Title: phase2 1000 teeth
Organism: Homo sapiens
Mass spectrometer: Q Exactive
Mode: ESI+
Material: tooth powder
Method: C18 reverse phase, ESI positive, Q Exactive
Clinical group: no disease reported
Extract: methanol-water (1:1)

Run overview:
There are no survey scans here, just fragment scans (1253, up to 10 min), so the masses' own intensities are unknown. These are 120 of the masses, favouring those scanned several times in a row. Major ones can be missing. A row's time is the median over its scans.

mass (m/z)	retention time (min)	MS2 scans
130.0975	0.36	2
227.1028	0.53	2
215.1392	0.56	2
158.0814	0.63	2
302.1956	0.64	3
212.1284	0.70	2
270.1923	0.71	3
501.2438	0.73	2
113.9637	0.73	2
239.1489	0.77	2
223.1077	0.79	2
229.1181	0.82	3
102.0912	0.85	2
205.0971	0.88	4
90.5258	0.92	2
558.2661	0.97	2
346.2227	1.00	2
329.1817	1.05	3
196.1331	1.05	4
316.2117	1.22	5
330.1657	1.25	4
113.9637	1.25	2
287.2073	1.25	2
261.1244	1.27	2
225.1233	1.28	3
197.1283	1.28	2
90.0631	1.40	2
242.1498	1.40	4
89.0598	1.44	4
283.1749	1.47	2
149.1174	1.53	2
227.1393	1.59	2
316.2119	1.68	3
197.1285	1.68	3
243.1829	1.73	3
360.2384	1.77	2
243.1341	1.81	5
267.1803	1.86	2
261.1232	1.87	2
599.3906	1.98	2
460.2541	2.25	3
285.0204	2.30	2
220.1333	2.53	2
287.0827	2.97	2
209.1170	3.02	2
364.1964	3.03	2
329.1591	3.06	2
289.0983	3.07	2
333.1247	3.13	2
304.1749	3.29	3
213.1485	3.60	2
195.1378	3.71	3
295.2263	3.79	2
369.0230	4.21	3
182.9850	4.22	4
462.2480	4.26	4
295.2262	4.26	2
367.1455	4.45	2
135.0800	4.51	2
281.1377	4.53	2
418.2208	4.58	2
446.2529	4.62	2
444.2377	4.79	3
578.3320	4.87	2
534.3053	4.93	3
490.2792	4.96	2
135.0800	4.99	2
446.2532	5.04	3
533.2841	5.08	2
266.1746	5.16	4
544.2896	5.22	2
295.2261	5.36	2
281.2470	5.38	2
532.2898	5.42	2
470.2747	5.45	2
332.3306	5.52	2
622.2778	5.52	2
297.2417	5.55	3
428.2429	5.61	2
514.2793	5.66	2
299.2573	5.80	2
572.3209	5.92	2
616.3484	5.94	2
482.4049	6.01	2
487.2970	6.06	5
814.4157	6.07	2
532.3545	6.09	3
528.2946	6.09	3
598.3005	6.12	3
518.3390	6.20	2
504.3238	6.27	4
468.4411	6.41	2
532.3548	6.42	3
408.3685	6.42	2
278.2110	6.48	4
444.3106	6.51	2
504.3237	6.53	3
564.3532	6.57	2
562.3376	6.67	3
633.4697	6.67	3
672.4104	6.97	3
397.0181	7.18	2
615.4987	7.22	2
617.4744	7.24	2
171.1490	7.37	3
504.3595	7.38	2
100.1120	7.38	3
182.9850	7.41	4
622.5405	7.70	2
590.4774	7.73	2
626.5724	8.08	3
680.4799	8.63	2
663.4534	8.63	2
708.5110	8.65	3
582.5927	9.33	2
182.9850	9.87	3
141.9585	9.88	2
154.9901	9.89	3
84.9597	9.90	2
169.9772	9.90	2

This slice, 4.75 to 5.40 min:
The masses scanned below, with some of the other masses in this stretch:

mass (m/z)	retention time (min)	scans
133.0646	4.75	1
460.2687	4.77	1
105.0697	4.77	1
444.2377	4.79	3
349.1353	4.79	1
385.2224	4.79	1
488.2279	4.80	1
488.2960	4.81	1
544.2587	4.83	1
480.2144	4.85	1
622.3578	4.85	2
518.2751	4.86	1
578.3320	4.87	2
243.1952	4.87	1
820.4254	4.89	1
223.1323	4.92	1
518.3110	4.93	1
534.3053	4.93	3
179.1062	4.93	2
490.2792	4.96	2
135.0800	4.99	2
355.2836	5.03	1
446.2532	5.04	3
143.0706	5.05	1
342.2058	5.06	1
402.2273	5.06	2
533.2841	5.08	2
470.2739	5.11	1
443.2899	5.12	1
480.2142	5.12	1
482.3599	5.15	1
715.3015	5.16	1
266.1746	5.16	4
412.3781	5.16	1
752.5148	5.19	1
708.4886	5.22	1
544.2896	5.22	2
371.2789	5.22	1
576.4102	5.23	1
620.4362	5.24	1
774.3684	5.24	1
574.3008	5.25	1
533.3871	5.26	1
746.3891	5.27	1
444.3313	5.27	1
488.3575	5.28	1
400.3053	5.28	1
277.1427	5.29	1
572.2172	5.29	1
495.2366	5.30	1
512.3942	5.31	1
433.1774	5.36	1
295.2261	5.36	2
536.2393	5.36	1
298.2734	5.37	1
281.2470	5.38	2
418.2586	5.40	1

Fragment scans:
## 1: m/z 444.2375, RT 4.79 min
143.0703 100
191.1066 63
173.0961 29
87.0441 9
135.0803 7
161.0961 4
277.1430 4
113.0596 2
The ion is C25H34NO6+.
Annotated peaks: 277.1430 C16H21O4+; 191.1066 C12H15O2+; 173.0961 C12H13O+; 161.0961 C11H13O+; 143.0703 C7H11O3+; 135.0803 C9H11O+; 87.0441 C4H7O2+

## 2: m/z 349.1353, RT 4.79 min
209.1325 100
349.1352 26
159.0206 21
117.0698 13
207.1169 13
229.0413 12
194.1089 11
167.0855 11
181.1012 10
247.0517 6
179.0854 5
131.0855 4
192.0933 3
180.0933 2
Tentative composition C22H22O2P+. A better scan would help confirm this.

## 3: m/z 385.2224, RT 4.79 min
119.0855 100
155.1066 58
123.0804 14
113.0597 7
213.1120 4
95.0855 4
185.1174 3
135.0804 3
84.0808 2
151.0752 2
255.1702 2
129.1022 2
Tentative composition C20H33O7+. This ion alone may not settle the call.
Annotated peaks: 213.1120 C11H17O4+; 155.1066 C9H15O2+; 123.0804 C8H11O+; 119.0855 C9H11+; 113.0597 C6H9O2+; 95.0855 C7H11+

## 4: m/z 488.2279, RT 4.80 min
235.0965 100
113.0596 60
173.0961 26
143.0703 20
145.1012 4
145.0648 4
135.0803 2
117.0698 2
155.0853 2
C26H34NO8+; most likely C26H30O8 as [M+NH4]+. No structure assigned. Class: Benzene and substituted derivatives.
Candidates for C26H30O8 [M+NH4]+, with the chance of each: C=C(C)C(=O)OCC(O)COc1ccc(C(C)(C)c2ccc(OCC3COC(=O)O3)cc2)cc1 (in silico) (22%); not listed (78%)
Annotated peaks: 235.0965 C13H15O4+; 173.0961 C12H13O+; 145.1012 C11H13+; 145.0648 C10H9O+; 143.0703 C7H11O3+; 113.0596 C6H9O2+

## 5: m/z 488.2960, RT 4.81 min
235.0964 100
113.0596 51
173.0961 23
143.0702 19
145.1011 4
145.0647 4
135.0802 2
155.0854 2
Fragments with one fitting formula: 143.0702 C7H11O3+, 113.0596 C6H9O2+. Candidate ion formulas, none certain: C23H42N3O8+ 0.21. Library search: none.

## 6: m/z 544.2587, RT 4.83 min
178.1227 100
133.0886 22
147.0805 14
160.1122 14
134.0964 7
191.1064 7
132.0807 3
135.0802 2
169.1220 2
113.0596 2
Fragments with one fitting formula: 160.1122 C11H14N+, 134.0964 C9H12N+. Formula: undetermined. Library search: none.

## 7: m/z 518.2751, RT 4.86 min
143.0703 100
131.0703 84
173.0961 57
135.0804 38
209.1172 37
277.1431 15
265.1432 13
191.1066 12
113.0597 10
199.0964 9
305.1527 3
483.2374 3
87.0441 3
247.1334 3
C28H40NO8+; most likely C28H36O8 as [M+NH4]+. No structure assigned.
Candidates for C28H36O8 [M+NH4]+, with the chance of each: C=C(C)C(=O)OCC(O)COc1ccc(C(C)(C)c2ccc(OCC(O)COC(=O)CC)cc2)cc1 (in silico) (19%); C=CC(O)OCC(O)COc1ccc(C(C)(C)c2ccc(OCC(O)COC3OC3C=C)cc2)cc1 (4%); not listed (77%)
Annotated peaks: 277.1431 C16H21O4+; 265.1432 C15H21O4+; 209.1172 C12H17O3+; 199.0964 C10H15O4+; 191.1066 C12H15O2+; 173.0961 C12H13O+; 143.0703 C7H11O3+; 135.0804 C9H11O+; 131.0703 C6H11O3+; 113.0597 C6H9O2+

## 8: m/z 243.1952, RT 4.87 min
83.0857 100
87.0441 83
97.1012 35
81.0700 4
C14H27O3+; most likely C14H26O3 as [M+H]+. No structure assigned.
Candidates for C14H26O3 [M+H]+, with the chance of each: O=C(OCCCCCCCCCCO)C1CC1 (in silico) (7%); 10-hydroxydecyl 2-methylprop-2-enoate, C=C(C)C(=O)OCCCCCCCCCCO (6%); Menthyl (R,S)-3-hydroxybutyrate, CC(O)CC(=O)OC1CC(C)CCC1C(C)C (4%); not listed (83%)
Annotated peaks: 97.1012 C7H13+; 87.0441 C4H7O2+; 83.0857 C6H11+; 81.0700 C6H9+

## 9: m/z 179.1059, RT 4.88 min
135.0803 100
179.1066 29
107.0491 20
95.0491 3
The ion is C11H15O2+. May be an in-source fragment.
Annotated peaks: 179.1066 precursor; 135.0803 C9H11O+ loss of C2H4O; 107.0491 C7H7O+ loss of C4H8O

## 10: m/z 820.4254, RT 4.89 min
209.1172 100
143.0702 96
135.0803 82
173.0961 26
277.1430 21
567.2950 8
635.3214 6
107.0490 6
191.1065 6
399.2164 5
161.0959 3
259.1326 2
Fragments with one fitting formula: 143.0702 C7H11O3+, 135.0803 C9H11O+, 107.0490 C7H7O+. Formula: undetermined. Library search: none.

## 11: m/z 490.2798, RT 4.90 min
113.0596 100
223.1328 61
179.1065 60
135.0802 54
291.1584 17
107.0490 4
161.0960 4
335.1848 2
C27H40NO7+; most likely C27H36O7 as [M+NH4]+. No structure assigned.
Annotated peaks: 291.1584 C17H23O4+; 223.1328 C13H19O3+; 179.1065 C11H15O2+; 135.0802 C9H11O+; 113.0596 C6H9O2+

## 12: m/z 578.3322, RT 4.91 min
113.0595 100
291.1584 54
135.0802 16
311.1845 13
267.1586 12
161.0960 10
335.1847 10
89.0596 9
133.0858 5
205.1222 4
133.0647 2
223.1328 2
C31H48NO9+; most likely C31H44O9 as [M+NH4]+. No structure assigned. Class: Benzene and substituted derivatives.
Candidates for C31H44O9 [M+NH4]+, with the chance of each: C=C(C)C(=O)OCCOCCOc1ccc(C(C)(C)c2ccc(OCCOCCOCCOCCO)cc2)cc1 (in silico) (19%); not listed (81%)
Annotated peaks: 335.1847 C19H27O5+; 311.1845 C17H27O5+; 291.1584 C17H23O4+; 267.1586 C15H23O4+; 161.0960 C11H13O+; 135.0802 C9H11O+; 113.0595 C6H9O2+

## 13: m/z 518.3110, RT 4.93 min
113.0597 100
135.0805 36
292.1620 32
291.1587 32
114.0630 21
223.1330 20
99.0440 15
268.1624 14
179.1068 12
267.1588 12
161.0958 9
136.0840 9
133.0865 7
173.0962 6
Fragments with one fitting formula: 135.0805 C9H11O+, 133.0865 C6H13O3+, 113.0597 C6H9O2+, 99.0440 C5H7O2+. Formula: undetermined. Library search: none.

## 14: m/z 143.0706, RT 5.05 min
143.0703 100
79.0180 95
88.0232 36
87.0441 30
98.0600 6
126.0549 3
The ion is C7H11O3+.
Candidates for C7H10O3 [M+H]+, with the chance of each: Glycidyl methacrylate, C=C(C)C(=O)OCC1CO1 (13%); Diallyl carbonate, C=CCOC(=O)OCC=C (4%); not listed (83%)
Annotated peaks: 143.0703 precursor; 87.0441 C4H7O2+ loss of C3H4O; 79.0180 C5H3O+

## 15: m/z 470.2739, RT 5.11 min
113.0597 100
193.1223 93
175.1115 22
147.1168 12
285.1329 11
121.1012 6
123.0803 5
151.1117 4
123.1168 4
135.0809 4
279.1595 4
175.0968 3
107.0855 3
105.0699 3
C24H40NO8+; most likely C24H36O8 as [M+NH4]+. No structure assigned.
Annotated peaks: 285.1329 C14H21O6+; 193.1223 C12H17O2+; 175.1115 C12H15O+; 151.1117 C10H15O+; 147.1168 C11H15+; 123.1168 C9H15+; 123.0803 C8H11O+; 121.1012 C9H13+; 113.0597 C6H9O2+

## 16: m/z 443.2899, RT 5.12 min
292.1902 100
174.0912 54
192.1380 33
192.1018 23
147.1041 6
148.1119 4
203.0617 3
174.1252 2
C26H39N2O4+; most likely C26H38N2O4 as [M+H]+. No structure assigned.
Annotated peaks: 292.1902 C17H26NO3+; 192.1380 C12H18NO+; 192.1018 C11H14NO2+; 174.0912 C11H12NO+

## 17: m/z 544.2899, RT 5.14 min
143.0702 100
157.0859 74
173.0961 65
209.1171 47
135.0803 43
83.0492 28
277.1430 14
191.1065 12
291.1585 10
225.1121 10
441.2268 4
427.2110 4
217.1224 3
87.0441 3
C30H42NO8+; most likely C30H38O8 as [M+NH4]+. No structure assigned. Class: Benzene and substituted derivatives.
Candidates for C30H38O8 [M+NH4]+, with the chance of each: C=C(C)C(=O)OCC(O)COc1ccc(C(C)(C)c2ccc(OCC(O)COC(=O)C(=C)CC)cc2)cc1 (in silico) (13%); not listed (87%)
Annotated peaks: 441.2268 C26H33O6+; 427.2110 C25H31O6+; 291.1585 C17H23O4+; 277.1430 C16H21O4+; 225.1121 C12H17O4+; 209.1171 C12H17O3+; 191.1065 C12H15O2+; 173.0961 C12H13O+; 157.0859 C8H13O3+; 143.0702 C7H11O3+; 135.0803 C9H11O+; 83.0492 C5H7O+

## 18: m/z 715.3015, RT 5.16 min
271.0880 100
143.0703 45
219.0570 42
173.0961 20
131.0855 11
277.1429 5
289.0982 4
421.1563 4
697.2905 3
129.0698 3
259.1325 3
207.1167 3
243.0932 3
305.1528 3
Fragments with one fitting formula: 143.0703 C7H11O3+, 131.0855 C10H11+. Candidate ion formulas, none certain: C41H48O9P+ 0.43. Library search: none.

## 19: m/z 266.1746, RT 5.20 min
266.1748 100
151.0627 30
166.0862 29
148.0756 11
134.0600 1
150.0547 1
C15H24NO3+; most likely C15H23NO3 as [M+H]+. No structure assigned.
Candidates for C15H23NO3 [M+H]+, with the chance of each: 2-butoxyethyl 4-(dimethylamino)benzoate, CCCCOCCOC(=O)c1ccc(N(C)C)cc1 (46%); 6-hydroxyhexyl 4-(dimethylamino)benzoate, CN(C)c1ccc(C(=O)OCCCCCCO)cc1 (23%); not listed (31%)
Annotated peaks: 266.1748 precursor; 166.0862 C9H12NO2+; 151.0627 C8H9NO2+•; 148.0756 C9H10NO+

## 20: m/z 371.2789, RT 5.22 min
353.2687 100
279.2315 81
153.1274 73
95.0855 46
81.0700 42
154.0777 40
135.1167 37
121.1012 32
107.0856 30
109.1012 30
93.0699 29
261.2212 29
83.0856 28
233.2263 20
A weak lead: MG 18:2;O, C21H38O5, [M+H]+.
Annotated peaks: 353.2687 C21H37O4+ loss of H2O; 279.2315 C18H31O2+ loss of C3H8O3; 261.2212 C18H29O+; 233.2263 C17H29+; 154.0777 C12H10+•; 153.1274 C10H17O+; 135.1167 C10H15+; 121.1012 C9H13+; 109.1012 C8H13+; 107.0856 C8H11+; 95.0855 C7H11+; 93.0699 C7H9+; 83.0856 C6H11+; 81.0700 C6H9+

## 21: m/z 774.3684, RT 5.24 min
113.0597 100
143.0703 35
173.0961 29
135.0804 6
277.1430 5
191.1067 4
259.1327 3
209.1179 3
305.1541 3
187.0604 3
Tentative composition C40H56NO14+.
Annotated peaks: 277.1430 C16H21O4+; 191.1067 C12H15O2+; 173.0961 C12H13O+; 143.0703 C7H11O3+; 135.0804 C9H11O+; 113.0597 C6H9O2+

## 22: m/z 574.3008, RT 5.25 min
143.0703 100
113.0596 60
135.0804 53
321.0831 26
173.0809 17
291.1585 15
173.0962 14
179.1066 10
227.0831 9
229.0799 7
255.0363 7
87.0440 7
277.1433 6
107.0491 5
The ion is C31H44NO9+.
Annotated peaks: 321.0831 C15H15NO7+•; 291.1585 C17H23O4+; 277.1433 C16H21O4+; 179.1066 C11H15O2+; 173.0962 C12H13O+; 173.0809 C8H13O4+; 143.0703 C7H11O3+; 135.0804 C9H11O+; 113.0596 C6H9O2+; 107.0491 C7H7O+; 87.0440 C4H7O2+

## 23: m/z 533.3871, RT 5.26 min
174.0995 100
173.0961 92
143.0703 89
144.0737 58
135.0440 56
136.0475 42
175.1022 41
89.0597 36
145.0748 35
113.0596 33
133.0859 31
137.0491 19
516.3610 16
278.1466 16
Tentative composition C28H54NO8+. What was isolated is the M+1 isotope of that ion.

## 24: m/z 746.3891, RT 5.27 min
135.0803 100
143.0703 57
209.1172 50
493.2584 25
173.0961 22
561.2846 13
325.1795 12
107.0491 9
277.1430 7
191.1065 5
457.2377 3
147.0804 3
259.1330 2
Fragments with one fitting formula: 143.0703 C7H11O3+, 135.0803 C9H11O+, 107.0491 C7H7O+. Candidate ion formulas, none certain: C43H56NO10+ 0.45. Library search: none.

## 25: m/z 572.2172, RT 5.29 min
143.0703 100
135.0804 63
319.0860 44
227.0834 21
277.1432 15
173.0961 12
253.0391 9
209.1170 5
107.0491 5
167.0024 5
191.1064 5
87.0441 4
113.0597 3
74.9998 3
Fragments with one fitting formula: 143.0703 C7H11O3+, 135.0804 C9H11O+, 107.0491 C7H7O+. Candidate ion formulas, none certain: C26H40NO9P2+ 0.20. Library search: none.

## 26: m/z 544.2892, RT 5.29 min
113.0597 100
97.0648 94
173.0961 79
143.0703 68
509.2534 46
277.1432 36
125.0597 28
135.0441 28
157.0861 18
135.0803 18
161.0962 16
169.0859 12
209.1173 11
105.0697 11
C30H42NO8+; most likely C30H38O8 as [M+NH4]+. No structure assigned. A better scan would help confirm this.
Candidates for C30H38O8 [M+NH4]+, with the chance of each: C=C(C)C(=O)OCC(O)COc1ccc(C(C)(C)c2ccc(OCC(O)COC(=O)C(=C)CC)cc2)cc1 (in silico) (10%); not listed (90%)
Annotated peaks: 509.2534 C30H37O7+ loss of H2O + NH3; 277.1432 C16H21O4+; 209.1173 C12H17O3+; 173.0961 C12H13O+; 169.0859 C9H13O3+; 161.0962 C11H13O+; 157.0861 C8H13O3+; 143.0703 C7H11O3+; 135.0803 C9H11O+; 135.0441 C8H7O2+; 125.0597 C7H9O2+; 113.0597 C6H9O2+; 105.0697 C8H9+; 97.0648 C6H9O+

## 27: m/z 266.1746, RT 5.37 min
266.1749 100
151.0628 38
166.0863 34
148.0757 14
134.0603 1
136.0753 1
C15H24NO3+; most likely C15H23NO3 as [M+H]+. No structure assigned. Class: Benzene and substituted derivatives.
Candidates for C15H23NO3 [M+H]+, with the chance of each: 2-butoxyethyl 4-(dimethylamino)benzoate, CCCCOCCOC(=O)c1ccc(N(C)C)cc1 (46%); 6-hydroxyhexyl 4-(dimethylamino)benzoate, CN(C)c1ccc(C(=O)OCCCCCCO)cc1 (23%); not listed (31%)
Annotated peaks: 266.1749 precursor; 166.0863 C9H12NO2+; 151.0628 C8H9NO2+•; 148.0757 C9H10NO+

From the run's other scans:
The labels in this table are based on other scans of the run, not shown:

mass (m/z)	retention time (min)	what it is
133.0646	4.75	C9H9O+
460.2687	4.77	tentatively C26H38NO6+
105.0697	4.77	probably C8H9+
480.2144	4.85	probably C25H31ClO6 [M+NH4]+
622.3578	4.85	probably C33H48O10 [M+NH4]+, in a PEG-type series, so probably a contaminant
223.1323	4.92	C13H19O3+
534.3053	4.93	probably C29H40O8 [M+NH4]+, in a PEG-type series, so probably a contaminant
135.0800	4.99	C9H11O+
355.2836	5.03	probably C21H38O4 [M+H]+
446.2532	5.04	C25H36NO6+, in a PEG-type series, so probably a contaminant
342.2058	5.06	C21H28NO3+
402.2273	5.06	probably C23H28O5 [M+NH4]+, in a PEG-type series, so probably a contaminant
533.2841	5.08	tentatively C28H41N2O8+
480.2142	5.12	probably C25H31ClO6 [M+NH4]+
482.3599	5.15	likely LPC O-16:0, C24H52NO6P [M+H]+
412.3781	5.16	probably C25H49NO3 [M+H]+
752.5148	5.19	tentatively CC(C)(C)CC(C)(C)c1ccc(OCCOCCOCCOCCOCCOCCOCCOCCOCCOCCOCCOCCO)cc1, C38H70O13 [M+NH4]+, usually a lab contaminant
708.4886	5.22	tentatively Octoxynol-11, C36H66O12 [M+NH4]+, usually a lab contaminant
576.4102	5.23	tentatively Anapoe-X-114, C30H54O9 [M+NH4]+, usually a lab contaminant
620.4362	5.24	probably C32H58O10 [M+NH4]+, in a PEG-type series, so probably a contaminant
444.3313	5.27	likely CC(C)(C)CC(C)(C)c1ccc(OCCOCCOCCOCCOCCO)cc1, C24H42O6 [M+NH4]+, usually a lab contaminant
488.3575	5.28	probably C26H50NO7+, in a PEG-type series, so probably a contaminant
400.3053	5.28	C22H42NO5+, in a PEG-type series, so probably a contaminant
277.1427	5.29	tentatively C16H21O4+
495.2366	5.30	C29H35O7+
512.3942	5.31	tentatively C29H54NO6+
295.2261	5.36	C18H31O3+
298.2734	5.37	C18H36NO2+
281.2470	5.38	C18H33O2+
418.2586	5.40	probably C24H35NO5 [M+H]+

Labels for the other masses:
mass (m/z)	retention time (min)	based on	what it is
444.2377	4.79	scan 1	C25H34NO6+
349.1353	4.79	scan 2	tentatively C22H22O2P+
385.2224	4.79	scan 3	tentatively C20H33O7+
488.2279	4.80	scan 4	probably C26H30O8 [M+NH4]+
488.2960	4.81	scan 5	unknown
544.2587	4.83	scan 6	unknown
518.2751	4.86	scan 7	probably C28H36O8 [M+NH4]+
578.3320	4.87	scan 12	probably C31H44O9 [M+NH4]+, in a PEG-type series, so probably a contaminant
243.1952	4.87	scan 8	probably C14H26O3 [M+H]+
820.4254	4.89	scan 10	unknown
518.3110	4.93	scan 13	unknown
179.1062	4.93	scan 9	C11H15O2+
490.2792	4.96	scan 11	probably C27H36O7 [M+NH4]+, in a PEG-type series, so probably a contaminant
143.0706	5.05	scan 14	C7H11O3+
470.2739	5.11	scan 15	probably C24H36O8 [M+NH4]+
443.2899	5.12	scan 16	probably C26H38N2O4 [M+H]+
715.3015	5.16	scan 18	unknown
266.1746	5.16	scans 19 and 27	probably C15H23NO3 [M+H]+
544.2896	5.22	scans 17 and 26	probably C30H38O8 [M+NH4]+
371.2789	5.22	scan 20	tentatively MG 18:2;O, C21H38O5 [M+H]+
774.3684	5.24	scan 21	tentatively C40H56NO14+
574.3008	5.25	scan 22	C31H44NO9+
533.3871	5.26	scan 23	perhaps an isotope peak of C28H54NO8+
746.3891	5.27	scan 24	unknown
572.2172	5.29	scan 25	unknown
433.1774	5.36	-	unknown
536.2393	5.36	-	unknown